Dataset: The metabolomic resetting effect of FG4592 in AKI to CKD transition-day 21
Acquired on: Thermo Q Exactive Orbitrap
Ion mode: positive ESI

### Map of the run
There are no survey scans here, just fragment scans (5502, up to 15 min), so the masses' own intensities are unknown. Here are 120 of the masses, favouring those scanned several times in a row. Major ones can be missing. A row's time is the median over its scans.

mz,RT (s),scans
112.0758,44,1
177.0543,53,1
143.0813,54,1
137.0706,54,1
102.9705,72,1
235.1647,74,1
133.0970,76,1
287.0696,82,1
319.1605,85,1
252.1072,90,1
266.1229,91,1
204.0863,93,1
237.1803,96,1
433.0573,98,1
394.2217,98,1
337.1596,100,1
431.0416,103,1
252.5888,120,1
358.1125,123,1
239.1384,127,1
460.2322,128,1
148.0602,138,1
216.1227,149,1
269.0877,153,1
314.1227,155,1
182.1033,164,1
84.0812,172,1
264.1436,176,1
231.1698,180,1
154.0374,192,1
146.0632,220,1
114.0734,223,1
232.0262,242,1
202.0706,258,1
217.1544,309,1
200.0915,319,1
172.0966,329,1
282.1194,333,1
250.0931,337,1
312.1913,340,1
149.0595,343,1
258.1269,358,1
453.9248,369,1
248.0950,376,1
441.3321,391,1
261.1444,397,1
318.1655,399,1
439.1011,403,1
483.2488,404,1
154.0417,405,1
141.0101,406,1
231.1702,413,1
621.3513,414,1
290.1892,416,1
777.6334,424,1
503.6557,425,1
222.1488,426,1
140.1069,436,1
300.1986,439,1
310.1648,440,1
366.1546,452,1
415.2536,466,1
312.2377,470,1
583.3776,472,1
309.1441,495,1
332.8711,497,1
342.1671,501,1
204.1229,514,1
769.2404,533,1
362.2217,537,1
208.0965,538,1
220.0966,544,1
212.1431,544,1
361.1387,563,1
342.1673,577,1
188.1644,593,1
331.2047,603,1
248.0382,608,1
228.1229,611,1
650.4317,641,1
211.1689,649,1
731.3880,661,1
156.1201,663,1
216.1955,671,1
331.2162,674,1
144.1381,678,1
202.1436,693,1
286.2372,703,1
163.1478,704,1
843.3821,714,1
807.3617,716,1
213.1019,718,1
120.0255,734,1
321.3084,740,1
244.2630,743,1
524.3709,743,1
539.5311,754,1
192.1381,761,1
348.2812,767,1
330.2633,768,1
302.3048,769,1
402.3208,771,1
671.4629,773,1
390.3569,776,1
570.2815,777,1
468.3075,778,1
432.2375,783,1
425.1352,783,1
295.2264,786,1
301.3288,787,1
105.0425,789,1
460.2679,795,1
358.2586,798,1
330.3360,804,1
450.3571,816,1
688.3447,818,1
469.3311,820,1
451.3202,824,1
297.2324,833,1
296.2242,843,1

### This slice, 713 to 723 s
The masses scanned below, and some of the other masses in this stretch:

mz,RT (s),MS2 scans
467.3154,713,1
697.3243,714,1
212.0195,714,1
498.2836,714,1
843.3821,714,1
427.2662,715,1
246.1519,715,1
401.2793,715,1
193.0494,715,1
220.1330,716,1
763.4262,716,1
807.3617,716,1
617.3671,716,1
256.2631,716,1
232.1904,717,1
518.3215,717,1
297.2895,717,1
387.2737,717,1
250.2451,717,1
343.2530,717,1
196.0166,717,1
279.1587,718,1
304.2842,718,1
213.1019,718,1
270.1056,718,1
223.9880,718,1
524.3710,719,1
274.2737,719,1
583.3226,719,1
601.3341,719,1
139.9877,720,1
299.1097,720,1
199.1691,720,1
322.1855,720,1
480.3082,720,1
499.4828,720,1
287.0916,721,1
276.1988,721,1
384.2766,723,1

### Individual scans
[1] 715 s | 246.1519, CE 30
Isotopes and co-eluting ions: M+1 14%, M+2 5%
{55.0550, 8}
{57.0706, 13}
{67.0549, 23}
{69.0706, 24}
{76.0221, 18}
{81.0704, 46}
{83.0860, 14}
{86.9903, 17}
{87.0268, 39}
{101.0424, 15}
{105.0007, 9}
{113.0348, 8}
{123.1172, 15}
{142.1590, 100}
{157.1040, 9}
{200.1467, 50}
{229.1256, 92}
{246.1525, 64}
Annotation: [M+H]+ of C12H23NO2S, probably 2-octyl-1,3-thiazolidine-4-carboxylic acid, CCCCCCCCC1NC(C(=O)O)CS1. (p = 0.70). Likely class: Carboxylic acids and derivatives.
Possible structures for C12H23NO2S [M+H]+ (probability): 2-octyl-1,3-thiazolidine-4-carboxylic acid, CCCCCCCCC1NC(C(=O)O)CS1, p=0.70; none of these, p=0.30
Fragment ions: 246.1525: C12H24NO2S+ precursor; 229.1256: C12H21O2S+ loss of NH3; 200.1467: C11H22NS+ loss of CH2O2; 157.1040: C9H17S+ loss of C3H7NO2; 142.1590: C9H20N+; 123.1172: C9H15+; 105.0007: C3H5O2S+; 101.0424: C5H9S+; 87.0268: C4H7S+; 86.9903: C3H3OS+; 83.0860: C6H11+; 81.0704: C6H9+; 76.0221: C2H6NS+; 69.0706: C5H9+; 67.0549: C5H7+; 57.0706: C4H9+; 55.0550: C4H7+

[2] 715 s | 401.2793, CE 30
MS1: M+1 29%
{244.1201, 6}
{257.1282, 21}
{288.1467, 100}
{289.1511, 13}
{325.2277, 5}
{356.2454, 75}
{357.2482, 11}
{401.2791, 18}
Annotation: Best ion formula, uncertain: C24H37N2O3+. (p = 0.66).
Fragment ions: 401.2791: C24H37N2O3+ precursor; 356.2454: C22H32N2O2+•; 325.2277: C21H29N2O+ loss of C3H8O2; 288.1467: C16H20N2O3+•; 257.1282: C15H17N2O2+

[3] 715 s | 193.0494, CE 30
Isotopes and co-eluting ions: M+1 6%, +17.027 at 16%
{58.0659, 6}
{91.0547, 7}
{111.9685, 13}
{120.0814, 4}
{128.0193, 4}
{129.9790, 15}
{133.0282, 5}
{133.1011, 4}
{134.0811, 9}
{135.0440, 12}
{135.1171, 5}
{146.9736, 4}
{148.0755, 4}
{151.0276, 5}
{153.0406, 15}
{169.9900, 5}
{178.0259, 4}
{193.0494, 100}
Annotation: Losses from the precursor: C2H4O2 to 133.0282. Low-mass fragments fit 91.0547 C7H7+. Possible markers: 91.0547 (benzyl or tropylium).

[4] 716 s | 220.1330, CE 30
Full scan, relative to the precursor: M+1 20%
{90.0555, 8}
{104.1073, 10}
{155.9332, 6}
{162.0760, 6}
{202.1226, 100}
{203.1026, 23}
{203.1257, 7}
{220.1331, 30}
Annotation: The ion is C13H18NO2+. (p = 0.95).
Fragment ions: 220.1331: C13H18NO2+ precursor; 202.1226: C13H16NO+ loss of H2O; 104.1073: C5H14NO+; 90.0555: C3H8NO2+

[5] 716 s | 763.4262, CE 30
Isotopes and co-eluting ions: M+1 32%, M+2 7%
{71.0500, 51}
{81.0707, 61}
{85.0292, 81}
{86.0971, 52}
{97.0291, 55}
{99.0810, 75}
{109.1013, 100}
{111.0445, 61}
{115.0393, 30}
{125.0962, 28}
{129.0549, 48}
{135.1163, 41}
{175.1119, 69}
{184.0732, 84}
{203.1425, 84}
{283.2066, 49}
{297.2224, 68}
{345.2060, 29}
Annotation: Low-mass fragments fit 129.0549 C6H9O3+, 125.0962 C8H13O+, 115.0393 C5H7O3+, 111.0445 C6H7O2+, 109.1013 C8H13+, 99.0810 C6H11O+, 97.0291 C5H5O2+, 86.0971 C5H12N+, 85.0292 C4H5O2+.

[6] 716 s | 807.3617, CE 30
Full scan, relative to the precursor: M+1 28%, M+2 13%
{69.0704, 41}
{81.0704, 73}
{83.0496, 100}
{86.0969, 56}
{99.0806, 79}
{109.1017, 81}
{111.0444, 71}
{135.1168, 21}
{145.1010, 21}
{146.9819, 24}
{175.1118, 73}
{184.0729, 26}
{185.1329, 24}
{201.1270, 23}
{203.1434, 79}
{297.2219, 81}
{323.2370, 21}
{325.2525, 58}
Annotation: Low-mass fragments fit 145.1010 C11H13+, 135.1168 C10H15+, 111.0444 C6H7O2+, 109.1017 C8H13+, 99.0806 C6H11O+, 86.0969 C5H12N+, 83.0496 C5H7O+, 81.0704 C6H9+, 69.0704 C5H9+.

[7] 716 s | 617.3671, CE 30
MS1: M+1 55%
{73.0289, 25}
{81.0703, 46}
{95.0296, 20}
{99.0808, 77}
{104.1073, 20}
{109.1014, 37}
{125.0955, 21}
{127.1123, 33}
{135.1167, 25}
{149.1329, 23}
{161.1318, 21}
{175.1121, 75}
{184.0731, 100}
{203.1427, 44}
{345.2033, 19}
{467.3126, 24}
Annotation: Low-mass fragments fit 149.1329 C11H17+, 135.1167 C10H15+, 127.1123 C8H15O+, 109.1014 C8H13+, 104.1073 C5H14NO+, 99.0808 C6H11O+, 81.0703 C6H9+, 73.0289 C3H5O2+. Possible markers: 104.1073 (choline).

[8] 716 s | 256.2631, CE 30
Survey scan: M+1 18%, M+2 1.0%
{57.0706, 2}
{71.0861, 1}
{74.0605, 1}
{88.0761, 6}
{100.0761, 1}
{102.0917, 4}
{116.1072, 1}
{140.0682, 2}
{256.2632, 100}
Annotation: Formula C16H33NO, ion [M+H]+. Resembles Palmitamide (CCCCCCCCCCCCCCCC(N)=O) but not peak for peak; possibly an isomer. The spectrum does not place double bonds or branches. (Lipids and lipid-like molecules / Fatty Acyls).
Fragment ions: 256.2632: C16H34NO+ precursor; 116.1072: C6H14NO+; 102.0917: C5H12NO+; 100.0761: C5H10NO+; 88.0761: C4H10NO+; 74.0605: C3H8NO+; 71.0861: C5H11+; 57.0706: C4H9+

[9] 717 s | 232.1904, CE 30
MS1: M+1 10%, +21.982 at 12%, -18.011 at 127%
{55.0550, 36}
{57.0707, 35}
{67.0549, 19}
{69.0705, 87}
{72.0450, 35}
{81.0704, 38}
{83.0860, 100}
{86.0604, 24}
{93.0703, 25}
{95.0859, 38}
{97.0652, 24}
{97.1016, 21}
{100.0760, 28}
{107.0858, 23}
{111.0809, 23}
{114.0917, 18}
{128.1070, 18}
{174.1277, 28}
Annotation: Likely formula C12H25NO3 ([M+H]+, ion C12H26NO3+). (p = 0.81).
Fragment ions: 128.1070: C7H14NO+; 114.0917: C6H12NO+; 111.0809: C7H11O+; 107.0858: C8H11+; 100.0760: C5H10NO+; 97.1016: C7H13+; 97.0652: C6H9O+; 95.0859: C7H11+; 93.0703: C7H9+; 86.0604: C4H8NO+; 83.0860: C6H11+; 81.0704: C6H9+; 72.0450: C3H6NO+; 69.0705: C5H9+; 67.0549: C5H7+; 57.0707: C4H9+; 55.0550: C4H7+

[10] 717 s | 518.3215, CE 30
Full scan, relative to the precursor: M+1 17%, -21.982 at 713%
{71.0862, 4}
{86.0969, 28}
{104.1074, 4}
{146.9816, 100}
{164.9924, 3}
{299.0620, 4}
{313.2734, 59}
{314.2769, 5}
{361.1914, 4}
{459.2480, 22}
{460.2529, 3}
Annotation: A weak lead: LPC 16:0, C24H50NO7P, [M+Na]+. (p = 0.61).
Fragment ions: 459.2480: C21H41NaO7P+ loss of C3H9N; 313.2734: C19H37O3+; 146.9816: C2H5NaO4P+; 86.0969: C5H12N+; 71.0862: C5H11+

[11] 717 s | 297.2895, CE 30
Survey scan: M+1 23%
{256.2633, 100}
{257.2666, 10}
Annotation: Best ion formula, uncertain: C18H37N2O+. (p = 0.77).
Fragment ions: 256.2633: C16H34NO+ loss of C2H3N

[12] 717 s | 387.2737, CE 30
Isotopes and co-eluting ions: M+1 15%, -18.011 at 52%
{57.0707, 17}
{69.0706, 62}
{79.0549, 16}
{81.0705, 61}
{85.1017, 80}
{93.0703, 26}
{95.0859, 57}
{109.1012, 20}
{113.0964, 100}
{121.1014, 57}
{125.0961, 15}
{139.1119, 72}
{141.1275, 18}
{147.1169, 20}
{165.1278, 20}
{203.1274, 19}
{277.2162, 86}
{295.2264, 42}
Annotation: The ion is C21H39O6+. (p = 0.97).
Fragment ions: 295.2264: C18H31O3+ loss of C3H8O3; 277.2162: C18H29O2+; 203.1274: C10H19O4+; 165.1278: C11H17O+; 147.1169: C11H15+; 141.1275: C9H17O+; 139.1119: C9H15O+; 125.0961: C8H13O+; 121.1014: C9H13+; 113.0964: C7H13O+; 109.1012: C8H13+; 95.0859: C7H11+; 93.0703: C7H9+; 85.1017: C6H13+; 81.0705: C6H9+; 79.0549: C6H7+; 69.0706: C5H9+; 57.0707: C4H9+

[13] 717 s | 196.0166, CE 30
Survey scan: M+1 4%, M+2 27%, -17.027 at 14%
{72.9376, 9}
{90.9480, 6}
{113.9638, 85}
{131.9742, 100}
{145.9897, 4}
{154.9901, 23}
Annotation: Likely inorganic or metal-containing ion. (p = 0.80)

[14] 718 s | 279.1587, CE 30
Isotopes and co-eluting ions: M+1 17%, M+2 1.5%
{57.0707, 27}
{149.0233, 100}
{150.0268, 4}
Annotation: [M+H]+ of C16H22O4; a weak lead is Dibutyl phthalate, CCCCOC(=O)c1ccccc1C(=O)OCCCC or something close to it. (p = 0.55). Likely class: Benzene and substituted derivatives.
Fragment ions: 149.0233: C8H5O3+; 57.0707: C4H9+

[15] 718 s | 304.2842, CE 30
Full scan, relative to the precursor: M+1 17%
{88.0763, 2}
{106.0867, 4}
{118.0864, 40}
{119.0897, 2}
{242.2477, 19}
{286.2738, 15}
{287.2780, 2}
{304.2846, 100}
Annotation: Likely formula C17H37NO3 ([M+H]+, ion C17H38NO3+). (p = 0.87).
Possible structures for C17H37NO3 [M+H]+ (probability): CCCCCCCCCCC(O)CCN(CCO)CCO (in silico), p=0.15; CCCCCCCCCCCC(O)CN(CCO)CCO (in silico), p=0.07; none of these, p=0.78
Fragment ions: 304.2846: C17H38NO3+ precursor; 286.2738: C17H36NO2+ loss of H2O; 242.2477: C15H32NO+ loss of C2H6O2; 118.0864: C5H12NO2+; 106.0867: C4H12NO2+; 88.0763: C4H10NO+

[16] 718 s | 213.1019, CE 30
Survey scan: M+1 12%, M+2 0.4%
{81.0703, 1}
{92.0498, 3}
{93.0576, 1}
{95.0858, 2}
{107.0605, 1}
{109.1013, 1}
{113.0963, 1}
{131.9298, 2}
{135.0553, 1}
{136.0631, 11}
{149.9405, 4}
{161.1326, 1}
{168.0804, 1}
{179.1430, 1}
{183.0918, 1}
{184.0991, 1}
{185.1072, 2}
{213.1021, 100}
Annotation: [M+H]+ of C13H12N2O; best candidate, uncertain: N-(4-anilinophenyl)formamide, O=CNc1ccc(Nc2ccccc2)cc1. (p = 0.69). Likely class: Benzene and substituted derivatives.
Possible structures for C13H12N2O [M+H]+ (probability): N-(4-anilinophenyl)formamide, O=CNc1ccc(Nc2ccccc2)cc1, p=0.69; none of these, p=0.31
Fragment ions: 213.1021: C13H13N2O+ precursor; 185.1072: C12H13N2+ loss of CO; 183.0918: C12H11N2+ loss of CH2O; 168.0804: C12H10N+ loss of CH3NO; 136.0631: C7H8N2O+•; 135.0553: C7H7N2O+ loss of C6H6; 107.0605: C6H7N2+; 92.0498: C6H6N+; 81.0703: C6H9+

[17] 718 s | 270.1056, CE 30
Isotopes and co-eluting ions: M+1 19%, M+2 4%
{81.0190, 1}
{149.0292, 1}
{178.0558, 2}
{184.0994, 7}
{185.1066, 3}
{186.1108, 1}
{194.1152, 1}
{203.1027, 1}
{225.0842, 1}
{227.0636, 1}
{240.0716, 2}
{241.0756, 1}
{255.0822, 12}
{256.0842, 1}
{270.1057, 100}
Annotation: Best ion formula, uncertain: C15H16N3S+. (p = 0.72).
Fragment ions: 270.1057: C15H16N3S+ precursor; 255.0822: C14H13N3S+•; 240.0716: C14H12N2S+•; 227.0636: C13H11N2S+ loss of C2H5N; 184.0994: C12H12N2+•; 178.0558: C9H10N2S+•

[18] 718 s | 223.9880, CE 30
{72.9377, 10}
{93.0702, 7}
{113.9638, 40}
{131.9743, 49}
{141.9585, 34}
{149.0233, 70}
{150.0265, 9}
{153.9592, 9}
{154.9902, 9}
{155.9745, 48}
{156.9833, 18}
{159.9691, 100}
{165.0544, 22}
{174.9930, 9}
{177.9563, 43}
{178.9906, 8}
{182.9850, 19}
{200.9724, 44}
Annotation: Reads as iron adduct ion (FeC7H8N2O3+). (p = 0.93) The spectrum may be mixed.

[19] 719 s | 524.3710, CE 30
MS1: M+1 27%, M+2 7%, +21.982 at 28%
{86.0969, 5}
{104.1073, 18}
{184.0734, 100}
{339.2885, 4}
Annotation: LPC 18:0, C26H54NO7P, [M+H]+; lysophosphatidylcholine by its class-specific fragments.
Fragment ions: 184.0734: C5H15NO4P+; 104.1073: C5H14NO+; 86.0969: C5H12N+

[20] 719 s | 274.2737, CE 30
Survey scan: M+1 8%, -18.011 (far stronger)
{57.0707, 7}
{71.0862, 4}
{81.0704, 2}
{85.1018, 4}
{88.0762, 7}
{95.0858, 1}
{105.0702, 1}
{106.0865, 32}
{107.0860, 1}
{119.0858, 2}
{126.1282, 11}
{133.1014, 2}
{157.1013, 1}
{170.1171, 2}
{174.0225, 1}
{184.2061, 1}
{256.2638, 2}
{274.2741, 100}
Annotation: The ion is C16H36NO2+. (p = 1.00). Likely class: Fatty Acyls.
Fragment ions: 274.2741: C16H36NO2+ precursor; 256.2638: C16H34NO+ loss of H2O; 85.1018: C6H13+; 81.0704: C6H9+; 71.0862: C5H11+; 57.0707: C4H9+

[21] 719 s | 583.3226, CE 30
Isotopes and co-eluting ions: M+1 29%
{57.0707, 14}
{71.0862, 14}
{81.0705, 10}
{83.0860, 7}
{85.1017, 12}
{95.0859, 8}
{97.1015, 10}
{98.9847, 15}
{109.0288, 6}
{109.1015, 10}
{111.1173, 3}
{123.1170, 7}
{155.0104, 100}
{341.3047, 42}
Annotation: Likely the lipid LPI 18:0 (C27H53O12P, [M+H-H2O]+). (p = 0.81).
Fragment ions: 341.3047: C21H41O3+; 155.0104: C3H8O5P+; 123.1170: C9H15+; 109.1015: C8H13+; 109.0288: C6H5O2+; 98.9847: H4O4P+; 97.1015: C7H13+; 95.0859: C7H11+; 85.1017: C6H13+; 83.0860: C6H11+; 81.0705: C6H9+; 71.0862: C5H11+; 57.0707: C4H9+

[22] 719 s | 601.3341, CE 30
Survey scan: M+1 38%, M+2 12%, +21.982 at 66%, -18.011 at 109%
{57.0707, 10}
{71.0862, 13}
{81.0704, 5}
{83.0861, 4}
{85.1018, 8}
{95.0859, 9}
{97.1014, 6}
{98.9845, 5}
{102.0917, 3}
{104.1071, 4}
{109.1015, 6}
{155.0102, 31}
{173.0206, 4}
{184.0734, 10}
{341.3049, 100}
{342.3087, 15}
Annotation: Comes out with scan 21, and together they fit one molecule, C27H53O12P, as [M+H-H2O]+ there and [M+H]+ here. Likely the lipid LPI 18:0 (C27H53O12P, [M+H]+). (p = 0.72).
Fragment ions: 341.3049: C21H41O3+; 155.0102: C3H8O5P+; 109.1015: C8H13+; 98.9845: H4O4P+; 97.1014: C7H13+; 95.0859: C7H11+; 85.1018: C6H13+; 83.0861: C6H11+; 81.0704: C6H9+; 71.0862: C5H11+; 57.0707: C4H9+

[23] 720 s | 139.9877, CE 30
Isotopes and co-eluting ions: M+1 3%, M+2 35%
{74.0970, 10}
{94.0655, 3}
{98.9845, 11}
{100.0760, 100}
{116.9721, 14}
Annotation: No confident match or formula.

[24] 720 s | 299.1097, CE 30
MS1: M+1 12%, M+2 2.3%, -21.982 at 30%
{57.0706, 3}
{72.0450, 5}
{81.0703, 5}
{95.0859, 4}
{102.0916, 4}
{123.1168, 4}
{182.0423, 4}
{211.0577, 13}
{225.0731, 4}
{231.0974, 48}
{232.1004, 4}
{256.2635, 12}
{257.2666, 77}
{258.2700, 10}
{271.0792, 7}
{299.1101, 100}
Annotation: The ion is C12H20NaO7+.

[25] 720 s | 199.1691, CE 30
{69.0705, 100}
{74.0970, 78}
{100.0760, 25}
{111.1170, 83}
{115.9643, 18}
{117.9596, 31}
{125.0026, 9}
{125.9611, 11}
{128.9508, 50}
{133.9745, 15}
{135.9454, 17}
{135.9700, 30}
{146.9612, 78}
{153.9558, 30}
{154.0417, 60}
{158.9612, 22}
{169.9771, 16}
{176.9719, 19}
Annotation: Likely formula C12H22O2 ([M+H]+, ion C12H23O2+). Much of the strong signal is not assigned to this ion. The spectrum may be mixed.

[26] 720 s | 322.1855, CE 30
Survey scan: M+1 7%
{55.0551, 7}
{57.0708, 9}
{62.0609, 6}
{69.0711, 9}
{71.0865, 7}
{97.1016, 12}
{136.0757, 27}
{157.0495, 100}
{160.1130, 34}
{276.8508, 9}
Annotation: Low-mass fragments fit 160.1130 C11H14N+, 136.0757 C8H10NO+, 97.1016 C7H13+. Possible markers: 136.0757 (tyrosine immonium).

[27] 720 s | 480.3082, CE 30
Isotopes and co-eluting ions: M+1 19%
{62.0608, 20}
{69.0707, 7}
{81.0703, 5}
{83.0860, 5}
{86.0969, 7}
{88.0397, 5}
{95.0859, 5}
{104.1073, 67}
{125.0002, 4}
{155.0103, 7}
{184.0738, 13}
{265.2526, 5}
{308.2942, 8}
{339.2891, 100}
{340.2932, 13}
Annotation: The ion is C23H47NO7P+. (p = 1.00). Likely class: Glycerophospholipids.
Fragment ions: 339.2891: C21H39O3+; 308.2942: C20H38NO+; 265.2526: C18H33O+; 184.0738: C5H15NO4P+; 155.0103: C3H8O5P+; 125.0002: C2H6O4P+; 104.1073: C5H14NO+; 95.0859: C7H11+; 88.0397: C3H6NO2+; 86.0969: C5H12N+; 83.0860: C6H11+; 81.0703: C6H9+; 69.0707: C5H9+; 62.0608: C2H8NO+

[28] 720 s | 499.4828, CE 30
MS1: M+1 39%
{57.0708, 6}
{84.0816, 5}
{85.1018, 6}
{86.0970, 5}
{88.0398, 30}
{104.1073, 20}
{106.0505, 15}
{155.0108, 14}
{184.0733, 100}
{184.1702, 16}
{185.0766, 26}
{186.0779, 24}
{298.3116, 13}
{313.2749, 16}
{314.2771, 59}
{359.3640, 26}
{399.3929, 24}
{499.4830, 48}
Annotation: Low-mass fragments fit 106.0505 C3H8NO3+, 104.1073 C5H14NO+, 88.0398 C3H6NO2+, 86.0970 C5H12N+, 85.1018 C6H13+. Possible markers: 104.1073 (choline).

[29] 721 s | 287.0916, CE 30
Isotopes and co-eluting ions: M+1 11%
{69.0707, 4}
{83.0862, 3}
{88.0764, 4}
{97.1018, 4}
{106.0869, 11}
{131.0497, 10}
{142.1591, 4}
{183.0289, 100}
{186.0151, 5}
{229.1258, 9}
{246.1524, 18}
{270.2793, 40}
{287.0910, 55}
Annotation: Likely formula C16H14O5 ([M+H]+, ion C16H15O5+). (p = 0.98).
Fragment ions: 287.0910: C16H15O5+ precursor; 183.0289: C8H7O5+; 131.0497: C9H7O+

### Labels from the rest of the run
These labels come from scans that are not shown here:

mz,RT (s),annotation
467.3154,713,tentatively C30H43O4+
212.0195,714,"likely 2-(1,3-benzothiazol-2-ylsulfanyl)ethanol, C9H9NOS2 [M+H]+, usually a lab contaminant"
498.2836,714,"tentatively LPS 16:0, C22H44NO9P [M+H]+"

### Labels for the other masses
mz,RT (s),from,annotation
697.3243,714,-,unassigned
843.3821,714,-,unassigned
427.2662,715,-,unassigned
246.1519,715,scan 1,"likely 2-octyl-1,3-thiazolidine-4-carboxylic acid, C12H23NO2S [M+H]+"
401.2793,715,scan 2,tentatively C24H37N2O3+
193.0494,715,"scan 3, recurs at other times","unassigned (perhaps background, or a peak's tail)"
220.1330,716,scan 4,C13H18NO2+
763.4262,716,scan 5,unassigned
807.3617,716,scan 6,unassigned
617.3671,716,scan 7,unassigned
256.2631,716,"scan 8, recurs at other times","tentatively Palmitamide or an isomer, C16H33NO [M+H]+, usually a lab contaminant (perhaps background, or a peak's tail)"
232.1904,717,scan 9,probably C12H25NO3 [M+H]+
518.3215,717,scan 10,"tentatively LPC 16:0, C24H50NO7P [M+Na]+"
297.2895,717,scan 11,tentatively C18H37N2O+
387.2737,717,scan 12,C21H39O6+
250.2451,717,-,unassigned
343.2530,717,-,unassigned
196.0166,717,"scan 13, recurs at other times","probably an inorganic or metal-containing ion (perhaps background, or a peak's tail)"
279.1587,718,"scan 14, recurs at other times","tentatively Dibutyl phthalate or an isomer, C16H22O4 [M+H]+, usually a lab contaminant (perhaps background, or a peak's tail)"
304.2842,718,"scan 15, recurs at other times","probably C17H37NO3 [M+H]+ (perhaps background, or a peak's tail)"
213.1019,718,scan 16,"tentatively N-(4-anilinophenyl)formamide, C13H12N2O [M+H]+, usually a lab contaminant"
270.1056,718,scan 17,tentatively C15H16N3S+
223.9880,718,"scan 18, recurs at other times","probably an iron adduct ion (perhaps background, or a peak's tail)"
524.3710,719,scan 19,"LPC 18:0, C26H54NO7P [M+H]+"
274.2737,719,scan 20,C16H36NO2+
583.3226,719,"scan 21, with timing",probably [M+H-H2O]+ of the molecule that gives 601.3341 (likely LPI 18:0)
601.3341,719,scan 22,"likely LPI 18:0, C27H53O12P [M+H]+"
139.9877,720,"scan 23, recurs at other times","unassigned (perhaps background, or a peak's tail)"
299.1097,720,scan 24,probably C12H20NaO7+
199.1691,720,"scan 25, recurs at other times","probably C12H22O2 [M+H]+ (the spectrum may be mixed) (perhaps background, or a peak's tail)"
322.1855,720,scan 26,unassigned
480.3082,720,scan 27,C23H47NO7P+
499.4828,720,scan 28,unassigned
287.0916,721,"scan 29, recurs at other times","probably C16H14O5 [M+H]+ (perhaps background, or a peak's tail)"
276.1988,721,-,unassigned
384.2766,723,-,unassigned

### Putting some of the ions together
- At 719 s, 2 masses probably come from one molecule, likely LPI 18:0 (C27H53O12P): 601.3341 [M+H]+ and 583.3226 [M+H-H2O]+.